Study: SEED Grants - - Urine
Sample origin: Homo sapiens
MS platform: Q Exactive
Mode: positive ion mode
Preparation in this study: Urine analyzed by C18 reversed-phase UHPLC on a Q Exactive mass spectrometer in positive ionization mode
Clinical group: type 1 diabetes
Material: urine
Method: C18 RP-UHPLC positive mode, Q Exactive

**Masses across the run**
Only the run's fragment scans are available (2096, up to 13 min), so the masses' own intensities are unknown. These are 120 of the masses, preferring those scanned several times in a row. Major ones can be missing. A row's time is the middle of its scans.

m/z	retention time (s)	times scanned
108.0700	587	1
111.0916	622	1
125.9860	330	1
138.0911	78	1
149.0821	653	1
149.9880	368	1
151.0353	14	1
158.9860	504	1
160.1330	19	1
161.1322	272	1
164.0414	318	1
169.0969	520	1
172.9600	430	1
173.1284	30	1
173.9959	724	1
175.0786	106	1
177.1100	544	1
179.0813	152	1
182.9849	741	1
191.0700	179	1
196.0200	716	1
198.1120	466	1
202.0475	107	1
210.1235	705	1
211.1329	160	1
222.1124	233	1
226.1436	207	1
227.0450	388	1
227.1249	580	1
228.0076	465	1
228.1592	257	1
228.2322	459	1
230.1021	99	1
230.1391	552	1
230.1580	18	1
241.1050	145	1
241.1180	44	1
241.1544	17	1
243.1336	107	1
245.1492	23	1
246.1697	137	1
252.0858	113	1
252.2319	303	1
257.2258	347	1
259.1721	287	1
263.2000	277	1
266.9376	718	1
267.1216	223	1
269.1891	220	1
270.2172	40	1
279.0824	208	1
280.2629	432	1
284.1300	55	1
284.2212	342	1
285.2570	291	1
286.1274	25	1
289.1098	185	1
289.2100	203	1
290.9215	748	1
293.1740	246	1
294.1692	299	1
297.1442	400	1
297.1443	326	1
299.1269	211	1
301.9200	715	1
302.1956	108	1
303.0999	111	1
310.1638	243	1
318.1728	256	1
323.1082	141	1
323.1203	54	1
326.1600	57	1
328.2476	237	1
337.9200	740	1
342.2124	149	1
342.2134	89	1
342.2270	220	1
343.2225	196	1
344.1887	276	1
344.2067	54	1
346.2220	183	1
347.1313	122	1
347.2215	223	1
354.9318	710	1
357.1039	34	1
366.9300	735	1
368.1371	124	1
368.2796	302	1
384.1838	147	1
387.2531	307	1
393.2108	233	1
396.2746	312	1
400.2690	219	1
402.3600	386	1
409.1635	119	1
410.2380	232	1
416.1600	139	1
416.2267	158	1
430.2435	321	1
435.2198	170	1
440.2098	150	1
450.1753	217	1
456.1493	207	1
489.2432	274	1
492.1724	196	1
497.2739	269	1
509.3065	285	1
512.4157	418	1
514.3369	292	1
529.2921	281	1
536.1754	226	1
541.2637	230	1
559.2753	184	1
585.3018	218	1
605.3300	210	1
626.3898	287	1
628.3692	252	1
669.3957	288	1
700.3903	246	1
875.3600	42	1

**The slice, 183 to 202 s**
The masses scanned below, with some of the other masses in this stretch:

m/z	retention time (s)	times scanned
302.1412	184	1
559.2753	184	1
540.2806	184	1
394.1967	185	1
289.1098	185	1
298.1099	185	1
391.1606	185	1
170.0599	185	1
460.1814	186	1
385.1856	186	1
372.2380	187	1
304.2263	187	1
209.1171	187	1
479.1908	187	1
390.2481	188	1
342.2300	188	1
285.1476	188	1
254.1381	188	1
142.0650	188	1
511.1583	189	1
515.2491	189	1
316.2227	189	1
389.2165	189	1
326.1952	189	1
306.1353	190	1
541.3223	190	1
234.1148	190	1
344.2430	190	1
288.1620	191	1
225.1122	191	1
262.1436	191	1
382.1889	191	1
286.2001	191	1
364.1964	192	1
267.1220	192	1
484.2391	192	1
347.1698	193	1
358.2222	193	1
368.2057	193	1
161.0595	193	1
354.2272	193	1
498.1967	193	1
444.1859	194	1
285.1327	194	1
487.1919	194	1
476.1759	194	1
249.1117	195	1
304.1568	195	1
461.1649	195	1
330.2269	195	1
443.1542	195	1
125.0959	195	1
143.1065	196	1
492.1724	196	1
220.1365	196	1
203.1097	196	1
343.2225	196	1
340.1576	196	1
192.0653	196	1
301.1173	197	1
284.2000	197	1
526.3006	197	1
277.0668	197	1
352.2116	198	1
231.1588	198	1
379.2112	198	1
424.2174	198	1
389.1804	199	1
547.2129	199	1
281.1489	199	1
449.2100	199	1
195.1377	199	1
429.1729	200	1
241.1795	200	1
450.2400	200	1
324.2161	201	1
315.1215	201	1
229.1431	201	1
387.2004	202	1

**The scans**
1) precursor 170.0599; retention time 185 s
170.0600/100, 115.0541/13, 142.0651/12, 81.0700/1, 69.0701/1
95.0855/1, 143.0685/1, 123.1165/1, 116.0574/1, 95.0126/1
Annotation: Composition C11H8NO+; not identified further.
Peak formulas, by exact mass: 115.0541 C9H7+; 142.0651 C10H8N+; 170.0600 C11H8NO+ (precursor)

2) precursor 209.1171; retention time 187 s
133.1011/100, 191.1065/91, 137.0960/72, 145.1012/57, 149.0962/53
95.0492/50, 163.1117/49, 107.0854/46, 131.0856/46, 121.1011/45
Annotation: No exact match. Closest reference: FA 18:2;O3 ([M+H-2H2O]+ 293.2111), shifted by -84.0939 (-C6H12). That gives C12H17O3+. The formula is firmer than the structure.
Peak formulas, by exact mass: 95.0492 C6H7O+; 107.0854 C8H11+; 121.1011 C9H13+; 131.0856 C10H11+; 133.1011 C10H13+; 137.0960 C9H13O+; 145.1012 C11H13+; 149.0962 C10H13O+; 163.1117 C11H15O+; 191.1065 C12H15O2+

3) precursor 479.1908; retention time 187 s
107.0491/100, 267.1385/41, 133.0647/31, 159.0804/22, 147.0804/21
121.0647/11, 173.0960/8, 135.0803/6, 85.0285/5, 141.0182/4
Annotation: Likely formula C24H30O10 ([M+H]+, ion C24H31O10+). Class: Lignan glycosides.
Possible structures for C24H30O10 [M+H]+ (probability): Enterodiol glucuronide, O=C(O)C1OC(Oc2cccc(CC(CO)C(CO)Cc3cccc(O)c3)c2)C(O)C(O)C1O: 11%; something else: 89%
Peak formulas, by exact mass: 85.0285 C4H5O2+; 107.0491 C7H7O+; 121.0647 C8H9O+; 133.0647 C9H9O+; 135.0803 C9H11O+; 141.0182 C6H5O4+; 147.0804 C10H11O+; 159.0804 C11H11O+; 173.0960 C12H13O+; 267.1385 C18H19O2+

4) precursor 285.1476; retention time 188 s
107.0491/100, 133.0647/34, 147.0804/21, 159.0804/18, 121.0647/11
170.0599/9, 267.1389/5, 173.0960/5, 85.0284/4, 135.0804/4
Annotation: Level 2: Enterodiol | C18H22O4 | [M+H-H2O]+ | OCC(Cc1cccc(O)c1)C(CO)Cc1cccc(O)c1. Class: Lignans, neolignans and related compounds / Dibenzylbutane lignans.
Peak formulas, by exact mass: 107.0491 C7H7O+; 121.0647 C8H9O+; 133.0647 C9H9O+; 135.0804 C9H11O+; 147.0804 C10H11O+; 159.0804 C11H11O+; 173.0960 C12H13O+; 267.1389 C18H19O2+

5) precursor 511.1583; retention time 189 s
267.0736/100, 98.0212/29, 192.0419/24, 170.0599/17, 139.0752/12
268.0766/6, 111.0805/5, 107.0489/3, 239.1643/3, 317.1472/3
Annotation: Composition C26H24N4NaO6+; not identified further.
Peak formulas, by exact mass: 98.0212 C2H5NNaO2+; 111.0805 C7H11O+; 139.0752 C8H11O2+; 170.0599 C11H8NO+; 192.0419 C11H7NNaO+; 267.0736 C13H12N2NaO3+

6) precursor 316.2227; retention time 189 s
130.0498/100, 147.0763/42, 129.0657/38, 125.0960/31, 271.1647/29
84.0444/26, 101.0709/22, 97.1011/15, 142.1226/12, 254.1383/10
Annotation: Likely formula C15H26N2O4 ([M+NH4]+, ion C15H30N3O4+). Class: Carboxylic acids and derivatives.
Peak formulas, by exact mass: 84.0444 C4H6NO+; 97.1011 C7H13+; 101.0709 C4H9N2O+; 125.0960 C8H13O+; 129.0657 C5H9N2O2+; 130.0498 C5H8NO3+; 142.1226 C8H16NO+; 147.0763 C5H11N2O3+; 271.1647 C13H23N2O4+

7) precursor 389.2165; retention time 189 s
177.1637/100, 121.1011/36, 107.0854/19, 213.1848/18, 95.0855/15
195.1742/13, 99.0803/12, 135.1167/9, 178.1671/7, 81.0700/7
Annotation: Likely formula C19H32O8 ([M+H]+, ion C19H33O8+).
Peak formulas, by exact mass: 81.0700 C6H9+; 95.0855 C7H11+; 99.0803 C6H11O+; 107.0854 C8H11+; 121.1011 C9H13+; 135.1167 C10H15+; 177.1637 C13H21+; 195.1742 C13H23O+; 213.1848 C13H25O2+

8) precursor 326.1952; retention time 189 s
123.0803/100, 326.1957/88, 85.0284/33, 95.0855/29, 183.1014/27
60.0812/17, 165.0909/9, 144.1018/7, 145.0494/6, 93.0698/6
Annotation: Tentatively the lipid CAR 10:3;O (C17H27NO5, [M+H]+).
Peak formulas, by exact mass: 60.0812 C3H10N+; 85.0284 C4H5O2+; 93.0698 C7H9+; 95.0855 C7H11+; 123.0803 C8H11O+; 144.1018 C7H14NO2+; 145.0494 C6H9O4+; 165.0909 C10H13O2+; 183.1014 C10H15O3+; 326.1957 C17H28NO5+ (precursor)

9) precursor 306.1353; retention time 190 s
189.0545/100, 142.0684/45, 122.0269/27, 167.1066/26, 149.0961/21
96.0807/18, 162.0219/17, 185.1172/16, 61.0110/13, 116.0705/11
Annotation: Tentative composition C13H24NO5S+. This scan alone may not settle the call.
Peak formulas, by exact mass: 61.0110 C2H5S+; 96.0807 C6H10N+; 116.0705 C5H10NO2+; 122.0269 C3H8NO2S+; 142.0684 C7H12NS+; 149.0961 C10H13O+; 162.0219 C5H8NO3S+; 167.1066 C10H15O2+; 185.1172 C10H17O3+

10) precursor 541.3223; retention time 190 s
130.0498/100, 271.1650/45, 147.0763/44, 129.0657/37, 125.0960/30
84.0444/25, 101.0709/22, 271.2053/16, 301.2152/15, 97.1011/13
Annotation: Tentative composition C26H45N4O8+. Class: Carboxylic acids and derivatives.
Peak formulas, by exact mass: 84.0444 C4H6NO+; 97.1011 C7H13+; 101.0709 C4H9N2O+; 125.0960 C8H13O+; 129.0657 C5H9N2O2+; 130.0498 C5H8NO3+; 147.0763 C5H11N2O3+; 271.1650 C13H23N2O4+; 271.2053 C19H27O+; 301.2152 C20H29O2+

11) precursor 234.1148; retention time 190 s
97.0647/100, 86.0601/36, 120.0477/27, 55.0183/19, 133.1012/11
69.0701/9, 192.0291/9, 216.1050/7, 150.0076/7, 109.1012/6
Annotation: Likely formula C10H19NO3S ([M+H]+, ion C10H20NO3S+). Class: Fatty Acyls.
Possible structures for C10H19NO3S [M+H]+ (probability): CCC(O)C(C)C(=O)SCCNC(C)=O: 14%; S-(2-acetamidoethyl) (3S)-3-hydroxyhexanethioate, CCCC(O)CC(=O)SCCNC(C)=O (in silico): 12%; CCCCC(O)C(=O)SCCNC(C)=O (in silico): 3%; something else: 71%
Peak formulas, by exact mass: 55.0183 C3H3O+; 69.0701 C5H9+; 86.0601 C4H8NO+; 97.0647 C6H9O+; 109.1012 C8H13+; 120.0477 C4H10NOS+; 133.1012 C10H13+; 216.1050 C10H18NO2S+

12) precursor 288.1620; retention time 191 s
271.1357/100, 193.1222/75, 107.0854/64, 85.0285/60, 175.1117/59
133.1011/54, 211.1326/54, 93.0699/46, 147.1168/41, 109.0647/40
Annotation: Tentative composition C14H26NO3S+. This scan alone may not settle the call.
Peak formulas, by exact mass: 85.0285 C4H5O2+; 93.0699 C7H9+; 107.0854 C8H11+; 109.0647 C7H9O+; 133.1011 C10H13+; 147.1168 C11H15+; 175.1117 C12H15O+; 193.1222 C12H17O2+; 211.1326 C12H19O3+; 271.1357 C14H23O3S+

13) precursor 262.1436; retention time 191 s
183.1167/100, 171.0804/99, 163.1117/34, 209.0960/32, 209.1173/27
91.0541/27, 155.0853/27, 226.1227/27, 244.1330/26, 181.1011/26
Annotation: Composition C15H20NO3+; not identified further.
Peak formulas, by exact mass: 91.0541 C7H7+; 155.0853 C12H11+; 163.1117 C11H15O+; 171.0804 C12H11O+; 181.1011 C14H13+; 183.1167 C14H15+; 209.0960 C15H13O+; 209.1173 C12H17O3+; 226.1227 C15H16NO+; 244.1330 C15H18NO2+

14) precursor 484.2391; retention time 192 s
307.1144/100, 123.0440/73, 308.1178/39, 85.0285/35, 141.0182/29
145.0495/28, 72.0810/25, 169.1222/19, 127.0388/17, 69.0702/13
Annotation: Tentative composition C20H38NO12+. This scan alone may not settle the call.
Peak formulas, by exact mass: 69.0702 C5H9+; 85.0285 C4H5O2+; 123.0440 C7H7O2+; 127.0388 C6H7O3+; 141.0182 C6H5O4+; 145.0495 C6H9O4+; 169.1222 C10H17O2+

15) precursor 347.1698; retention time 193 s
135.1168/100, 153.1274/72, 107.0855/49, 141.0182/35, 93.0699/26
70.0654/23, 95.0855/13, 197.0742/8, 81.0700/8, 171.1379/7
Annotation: Low-mass fragments fit 171.1379 C10H19O2+, 153.1274 C10H17O+, 135.1168 C10H15+, 107.0855 C8H11+, 95.0855 C7H11+, 93.0699 C7H9+, 81.0700 C6H9+, 70.0654 C4H8N+. Commonly read as 70.0654 (proline immonium), though other structures fit. No formula scored well. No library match.

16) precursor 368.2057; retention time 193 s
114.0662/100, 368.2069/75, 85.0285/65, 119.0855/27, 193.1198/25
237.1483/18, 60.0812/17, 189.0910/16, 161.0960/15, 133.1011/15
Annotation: Composition C19H30NO6+; not identified further. Class: Fatty Acyls.
Peak formulas, by exact mass: 60.0812 C3H10N+; 85.0285 C4H5O2+; 119.0855 C9H11+; 133.1011 C10H13+; 161.0960 C11H13O+; 189.0910 C12H13O2+; 237.1483 C14H21O3+; 368.2069 C19H30NO6+ (precursor)

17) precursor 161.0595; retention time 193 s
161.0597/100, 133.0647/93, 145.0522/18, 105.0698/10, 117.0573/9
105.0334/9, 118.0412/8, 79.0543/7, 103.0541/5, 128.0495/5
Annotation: Composition C10H9O2+; not identified further.
Possible structures for C10H10O3 [M+H-H2O]+ (probability): 4-Methoxycinnamic acid, COc1ccc(C=CC(=O)O)cc1: 28%; Methyl 4-hydroxycinnamate, COC(=O)C=Cc1ccc(O)cc1: 4%; something else: 68%
Peak formulas, by exact mass: 79.0543 C6H7+; 103.0541 C8H7+; 105.0334 C7H5O+; 105.0698 C8H9+; 133.0647 C9H9O+; 161.0597 C10H9O2+ (precursor)

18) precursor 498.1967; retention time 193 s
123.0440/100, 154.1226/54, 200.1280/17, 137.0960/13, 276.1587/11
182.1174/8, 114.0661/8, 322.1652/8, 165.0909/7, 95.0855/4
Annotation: Likely formula C23H31NO11 ([M+H]+, ion C23H32NO11+). Class: Organooxygen compounds.
Peak formulas, by exact mass: 123.0440 C7H7O2+; 137.0960 C9H13O+; 154.1226 C9H16NO+; 165.0909 C10H13O2+; 182.1174 C10H16NO2+; 200.1280 C10H18NO3+; 276.1587 C16H22NO3+; 322.1652 C17H24NO5+

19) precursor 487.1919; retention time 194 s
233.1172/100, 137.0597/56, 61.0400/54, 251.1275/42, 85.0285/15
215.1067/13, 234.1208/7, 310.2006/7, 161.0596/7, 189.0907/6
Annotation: Tentative formulas, best first: C21H31N2O11+, score 0.69. If C21H31N2O11+: peaks explained: 310.2006 C17H28NO4+, 251.1275 C14H19O4+, 233.1172 C14H17O3+, 215.1067 C14H15O2+, 189.0907 C12H13O2+, 161.0596 C10H9O2+, 137.0597 C8H9O2+, 85.0285 C4H5O2+. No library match.

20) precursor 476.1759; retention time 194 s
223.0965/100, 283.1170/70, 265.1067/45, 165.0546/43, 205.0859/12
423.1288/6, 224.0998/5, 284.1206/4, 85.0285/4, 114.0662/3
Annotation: Likely formula C20H26O12 ([M+NH4]+, ion C20H30NO12+).
Peak formulas, by exact mass: 165.0546 C9H9O3+; 205.0859 C12H13O3+; 223.0965 C12H15O4+; 265.1067 C14H17O5+; 283.1170 C14H19O6+; 423.1288 C20H23O10+

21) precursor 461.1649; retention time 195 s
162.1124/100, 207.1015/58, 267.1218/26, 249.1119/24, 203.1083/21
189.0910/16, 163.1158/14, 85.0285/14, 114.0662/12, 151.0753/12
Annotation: Tentative composition C20H29O12+.
Peak formulas, by exact mass: 85.0285 C4H5O2+; 151.0753 C9H11O2+; 189.0910 C12H13O2+; 207.1015 C12H15O3+; 249.1119 C14H17O4+; 267.1218 C14H19O5+

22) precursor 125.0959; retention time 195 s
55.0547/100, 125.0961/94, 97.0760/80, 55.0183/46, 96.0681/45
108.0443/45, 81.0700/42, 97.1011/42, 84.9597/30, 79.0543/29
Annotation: Composition C8H13O+; not identified further.
Peak formulas, by exact mass: 55.0183 C3H3O+; 55.0547 C4H7+; 79.0543 C6H7+; 81.0700 C6H9+; 97.1011 C7H13+; 125.0961 C8H13O+ (precursor)

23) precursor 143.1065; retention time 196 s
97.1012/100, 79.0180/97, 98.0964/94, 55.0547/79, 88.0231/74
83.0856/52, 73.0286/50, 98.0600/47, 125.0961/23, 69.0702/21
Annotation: Neutral losses: H2O to 125.0961, CH2O2 to 97.1012, C2H4O2 to 83.0856. Low-mass fragments fit 125.0961 C8H13O+, 98.0964 C6H12N+, 98.0600 C5H8NO+, 97.1012 C7H13+, 83.0856 C6H11+, 73.0286 C3H5O2+, 69.0702 C5H9+, 55.0547 C4H7+. No formula scored well. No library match.

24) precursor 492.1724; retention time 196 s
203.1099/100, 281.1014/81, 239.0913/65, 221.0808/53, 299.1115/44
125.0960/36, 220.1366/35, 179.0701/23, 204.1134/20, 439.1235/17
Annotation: Likely formula C20H26O13 ([M+NH4]+, ion C20H30NO13+).
Peak formulas, by exact mass: 125.0960 C8H13O+; 179.0701 C10H11O3+; 221.0808 C12H13O4+; 239.0913 C12H15O5+; 281.1014 C14H17O6+; 299.1115 C14H19O7+; 439.1235 C20H23O11+

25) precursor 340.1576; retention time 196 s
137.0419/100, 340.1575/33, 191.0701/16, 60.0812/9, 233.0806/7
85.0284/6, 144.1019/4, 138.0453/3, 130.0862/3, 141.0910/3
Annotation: Likely formula C17H26NO4S ([M]+, ion C17H26NO4S+).
Possible structures for C17H26NO4S [M]+ (probability): CSC(CC(=O)OC(CC(=O)O)C[N+](C)(C)C)c1ccccc1 (in silico): 16%; something else: 84%
Peak formulas, by exact mass: 60.0812 C3H10N+; 85.0284 C4H5O2+; 137.0419 C8H9S+; 191.0701 C11H11O3+; 233.0806 C13H13O4+; 340.1575 C17H26NO4S+ (precursor)

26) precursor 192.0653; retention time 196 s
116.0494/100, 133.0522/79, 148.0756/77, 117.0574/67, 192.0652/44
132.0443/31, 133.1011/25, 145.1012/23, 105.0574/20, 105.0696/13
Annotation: Likely formula C10H9NO3 ([M+H]+, ion C10H10NO3+). Class: Indoles and derivatives.
Possible structures for C10H9NO3 [M+H]+ (probability): 1-Methoxyindole-3-carboxylic acid, COn1cc(C(=O)O)c2ccccc21: 43%; 2-methoxyindole-1-carboxylic acid, COc1cc2ccccc2n1C(=O)O: 3%; something else: 54%
Peak formulas, by exact mass: 105.0574 C7H7N+•; 105.0696 C8H9+; 116.0494 C8H6N+; 117.0574 C8H7N+•; 132.0443 C8H6NO+; 133.0522 C8H7NO+•; 148.0756 C9H10NO+; 192.0652 C10H10NO3+ (precursor)

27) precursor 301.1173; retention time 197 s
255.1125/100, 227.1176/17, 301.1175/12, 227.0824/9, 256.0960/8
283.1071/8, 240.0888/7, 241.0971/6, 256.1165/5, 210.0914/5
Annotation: Likely formula C16H16N2O4 ([M+H]+, ion C16H17N2O4+).
Possible structures for C16H16N2O4 [M+H]+ (probability): C=CC1=C(C)C(=CC2=C(C)C(=CCC(=O)O)C(=O)N2)NC1=O (in silico): 5%; C=CC1=C(C)C(=O)NC1=CC1=C(C)C(=CCC(=O)O)C(=O)N1 (in silico): 5%; something else: 90%
Peak formulas, by exact mass: 210.0914 C14H12NO+; 227.0824 C13H11N2O2+; 227.1176 C14H15N2O+; 241.0971 C14H13N2O2+; 255.1125 C15H15N2O2+; 256.0960 C15H14NO3+; 283.1071 C16H15N2O3+; 301.1175 C16H17N2O4+ (precursor)

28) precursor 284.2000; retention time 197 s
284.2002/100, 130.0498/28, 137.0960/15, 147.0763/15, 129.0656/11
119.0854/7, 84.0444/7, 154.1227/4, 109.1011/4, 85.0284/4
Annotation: Low-mass fragments fit 154.1227 C9H16NO+, 137.0960 C9H13O+, 119.0854 C9H11+, 109.1011 C8H13+, 84.0444 C4H6NO+. Commonly read as 84.0444 (glutamate or glutamine fragment), though other structures fit. No formula scored well. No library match.

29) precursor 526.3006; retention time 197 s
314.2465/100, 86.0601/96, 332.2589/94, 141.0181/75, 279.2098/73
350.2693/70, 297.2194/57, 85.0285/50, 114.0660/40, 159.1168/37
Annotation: Likely formula C27H43NO9 ([M+H]+, ion C27H44NO9+). Class: Steroids and steroid derivatives.
Peak formulas, by exact mass: 85.0285 C4H5O2+; 86.0601 C4H8NO+; 141.0181 C6H5O4+; 159.1168 C12H15+; 279.2098 C21H27+; 314.2465 C21H32NO+; 332.2589 C21H34NO2+; 350.2693 C21H36NO3+

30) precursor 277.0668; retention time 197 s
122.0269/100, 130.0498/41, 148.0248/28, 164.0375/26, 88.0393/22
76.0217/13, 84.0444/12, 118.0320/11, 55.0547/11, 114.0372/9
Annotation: Tentative composition C10H17N2O3S2+.
Peak formulas, by exact mass: 55.0547 C4H7+; 76.0217 C2H6NS+; 84.0444 C4H6NO+; 88.0393 C3H6NO2+; 114.0372 C5H8NS+; 118.0320 C4H8NOS+; 122.0269 C3H8NO2S+; 130.0498 C5H8NO3+; 148.0248 C5H10NS2+; 164.0375 C5H10NO3S+

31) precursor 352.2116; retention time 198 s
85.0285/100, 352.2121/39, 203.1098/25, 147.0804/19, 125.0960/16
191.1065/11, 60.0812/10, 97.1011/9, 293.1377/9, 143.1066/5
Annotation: Likely formula C19H29NO5 ([M+H]+, ion C19H30NO5+). Class: Fatty Acyls.
Peak formulas, by exact mass: 60.0812 C3H10N+; 85.0285 C4H5O2+; 97.1011 C7H13+; 125.0960 C8H13O+; 143.1066 C8H15O2+; 147.0804 C10H11O+; 191.1065 C12H15O2+; 293.1377 C16H21O5+; 352.2121 C19H30NO5+ (precursor)

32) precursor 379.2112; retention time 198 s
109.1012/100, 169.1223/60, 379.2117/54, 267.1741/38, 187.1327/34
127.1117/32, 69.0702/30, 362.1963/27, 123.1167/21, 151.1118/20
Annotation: Likely formula C21H30O6 ([M+H]+, ion C21H31O6+).
Peak formulas, by exact mass: 69.0702 C5H9+; 109.1012 C8H13+; 123.1167 C9H15+; 127.1117 C8H15O+; 151.1118 C10H15O+; 169.1223 C10H17O2+; 187.1327 C10H19O3+; 267.1741 C19H23O+; 379.2117 C21H31O6+ (precursor)

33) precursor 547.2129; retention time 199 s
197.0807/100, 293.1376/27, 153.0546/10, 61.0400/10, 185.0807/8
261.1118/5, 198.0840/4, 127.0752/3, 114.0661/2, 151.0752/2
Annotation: Tentative formulas, best first: C23H35N2O13+, score 0.66. If C23H35N2O13+: assigned ions: 293.1376 C16H21O5+, 261.1118 C15H17O4+, 197.0807 C10H13O4+, 185.0807 C9H13O4+, 153.0546 C8H9O3+. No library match.

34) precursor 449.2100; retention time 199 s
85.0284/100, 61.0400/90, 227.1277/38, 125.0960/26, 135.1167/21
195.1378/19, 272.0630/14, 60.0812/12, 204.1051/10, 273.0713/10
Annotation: Low-mass fragments fit 135.1167 C10H15+, 125.0960 C8H13O+, 85.0284 C4H5O2+, 60.0812 C3H10N+. Commonly read as 85.0284 (the acylcarnitine marker), though other structures fit. Tentative formulas, best first: C23H33N2O5S+, score 0.26. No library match.

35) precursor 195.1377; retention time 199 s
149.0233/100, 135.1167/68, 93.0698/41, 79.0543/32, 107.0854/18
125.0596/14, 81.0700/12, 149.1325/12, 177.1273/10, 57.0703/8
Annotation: Composition C12H19O2+; not identified further.
Peak formulas, by exact mass: 57.0703 C4H9+; 79.0543 C6H7+; 81.0700 C6H9+; 93.0698 C7H9+; 107.0854 C8H11+; 125.0596 C7H9O2+; 135.1167 C10H15+; 149.1325 C11H17+; 177.1273 C12H17O+

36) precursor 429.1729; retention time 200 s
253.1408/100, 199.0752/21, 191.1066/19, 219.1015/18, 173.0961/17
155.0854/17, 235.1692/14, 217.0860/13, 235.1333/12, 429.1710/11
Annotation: Likely formula C18H30O10 ([M+Na]+, ion C18H30NaO10+). This scan alone may not settle the call.
Peak formulas, by exact mass: 155.0854 C12H11+; 173.0961 C12H13O+; 191.1066 C12H15O2+; 199.0752 C13H11O2+; 217.0860 C13H13O3+; 219.1015 C13H15O3+; 235.1333 C14H19O3+; 235.1692 C15H23O2+; 253.1408 C12H22NaO4+; 429.1710 C18H30NaO10+ (precursor)

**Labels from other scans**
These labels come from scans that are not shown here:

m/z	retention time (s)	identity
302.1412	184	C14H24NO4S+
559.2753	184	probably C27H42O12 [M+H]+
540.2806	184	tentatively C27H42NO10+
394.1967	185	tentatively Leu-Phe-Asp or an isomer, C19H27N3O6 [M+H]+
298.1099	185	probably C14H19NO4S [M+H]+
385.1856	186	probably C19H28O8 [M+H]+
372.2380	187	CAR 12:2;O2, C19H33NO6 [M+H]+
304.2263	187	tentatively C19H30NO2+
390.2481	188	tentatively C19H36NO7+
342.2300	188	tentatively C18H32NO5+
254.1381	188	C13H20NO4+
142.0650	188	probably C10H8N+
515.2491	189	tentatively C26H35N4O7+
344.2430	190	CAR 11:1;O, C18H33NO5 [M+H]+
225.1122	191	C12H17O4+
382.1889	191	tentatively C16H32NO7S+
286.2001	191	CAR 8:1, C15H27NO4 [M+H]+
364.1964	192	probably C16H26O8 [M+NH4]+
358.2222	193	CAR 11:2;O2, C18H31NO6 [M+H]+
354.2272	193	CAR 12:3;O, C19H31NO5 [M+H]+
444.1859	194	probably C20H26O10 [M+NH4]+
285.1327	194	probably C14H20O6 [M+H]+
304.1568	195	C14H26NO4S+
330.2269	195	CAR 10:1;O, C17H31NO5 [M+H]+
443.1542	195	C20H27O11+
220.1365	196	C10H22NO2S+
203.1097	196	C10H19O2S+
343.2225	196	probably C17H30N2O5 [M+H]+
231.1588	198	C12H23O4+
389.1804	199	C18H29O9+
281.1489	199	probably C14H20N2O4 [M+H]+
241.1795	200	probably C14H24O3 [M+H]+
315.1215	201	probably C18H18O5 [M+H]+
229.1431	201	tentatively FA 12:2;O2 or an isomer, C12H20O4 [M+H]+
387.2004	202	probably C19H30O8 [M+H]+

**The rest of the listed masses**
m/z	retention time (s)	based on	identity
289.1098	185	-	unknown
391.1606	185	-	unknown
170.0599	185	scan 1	C11H8NO+
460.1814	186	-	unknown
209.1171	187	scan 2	C12H17O3+
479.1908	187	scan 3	probably C24H30O10 [M+H]+
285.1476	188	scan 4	putatively Enterodiol, C18H22O4 [M+H-H2O]+
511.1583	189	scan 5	C26H24N4NaO6+
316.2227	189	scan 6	probably C15H26N2O4 [M+NH4]+
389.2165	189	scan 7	probably C19H32O8 [M+H]+
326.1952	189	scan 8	tentatively CAR 10:3;O, C17H27NO5 [M+H]+
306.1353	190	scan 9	tentatively C13H24NO5S+
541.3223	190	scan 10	tentatively C26H45N4O8+
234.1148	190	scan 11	probably C10H19NO3S [M+H]+
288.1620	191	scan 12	tentatively C14H26NO3S+
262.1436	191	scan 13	C15H20NO3+
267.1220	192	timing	probably [M+H-H2O]+ of the molecule that gives 285.1327 (C14H20O6)
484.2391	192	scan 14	tentatively C20H38NO12+
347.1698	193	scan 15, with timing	probably [M+H]+ of the molecule that gives 364.1964 (C16H26O8)
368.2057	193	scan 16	C19H30NO6+
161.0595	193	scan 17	C10H9O2+
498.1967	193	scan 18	probably C23H31NO11 [M+H]+
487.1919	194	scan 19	unknown
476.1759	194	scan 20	probably C20H26O12 [M+NH4]+
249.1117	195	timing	probably [M+H-2H2O]+ of the molecule that gives 285.1327 (C14H20O6)
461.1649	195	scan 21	tentatively C20H29O12+
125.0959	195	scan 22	C8H13O+
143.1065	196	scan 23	unknown
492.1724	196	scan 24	probably C20H26O13 [M+NH4]+
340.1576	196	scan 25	probably C17H26NO4S [M]+
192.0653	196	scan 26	probably C10H9NO3 [M+H]+
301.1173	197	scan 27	probably C16H16N2O4 [M+H]+
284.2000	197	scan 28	unknown
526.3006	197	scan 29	probably C27H43NO9 [M+H]+
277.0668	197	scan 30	tentatively C10H17N2O3S2+
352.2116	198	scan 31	probably C19H29NO5 [M+H]+
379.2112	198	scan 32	probably C21H30O6 [M+H]+
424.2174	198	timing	probably [M+NH4]+ of the molecule that gives 429.1729 (C18H30O10)
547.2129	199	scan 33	unknown
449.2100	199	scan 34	unknown
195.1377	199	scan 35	C12H19O2+
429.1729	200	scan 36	probably C18H30O10 [M+Na]+
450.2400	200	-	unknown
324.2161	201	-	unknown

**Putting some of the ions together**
- At 192 s, 2 masses probably come from one molecule, C16H26O8: 364.1964 [M+NH4]+ and 347.1698 [M+H]+.
- At 194 s, 3 masses probably come from one molecule, C14H20O6: 285.1327 [M+H]+, 267.1220 [M+H-H2O]+ and 249.1117 [M+H-2H2O]+.
- At 200 s, 2 masses probably come from one molecule, C18H30O10: 429.1729 [M+Na]+ and 424.2174 [M+NH4]+.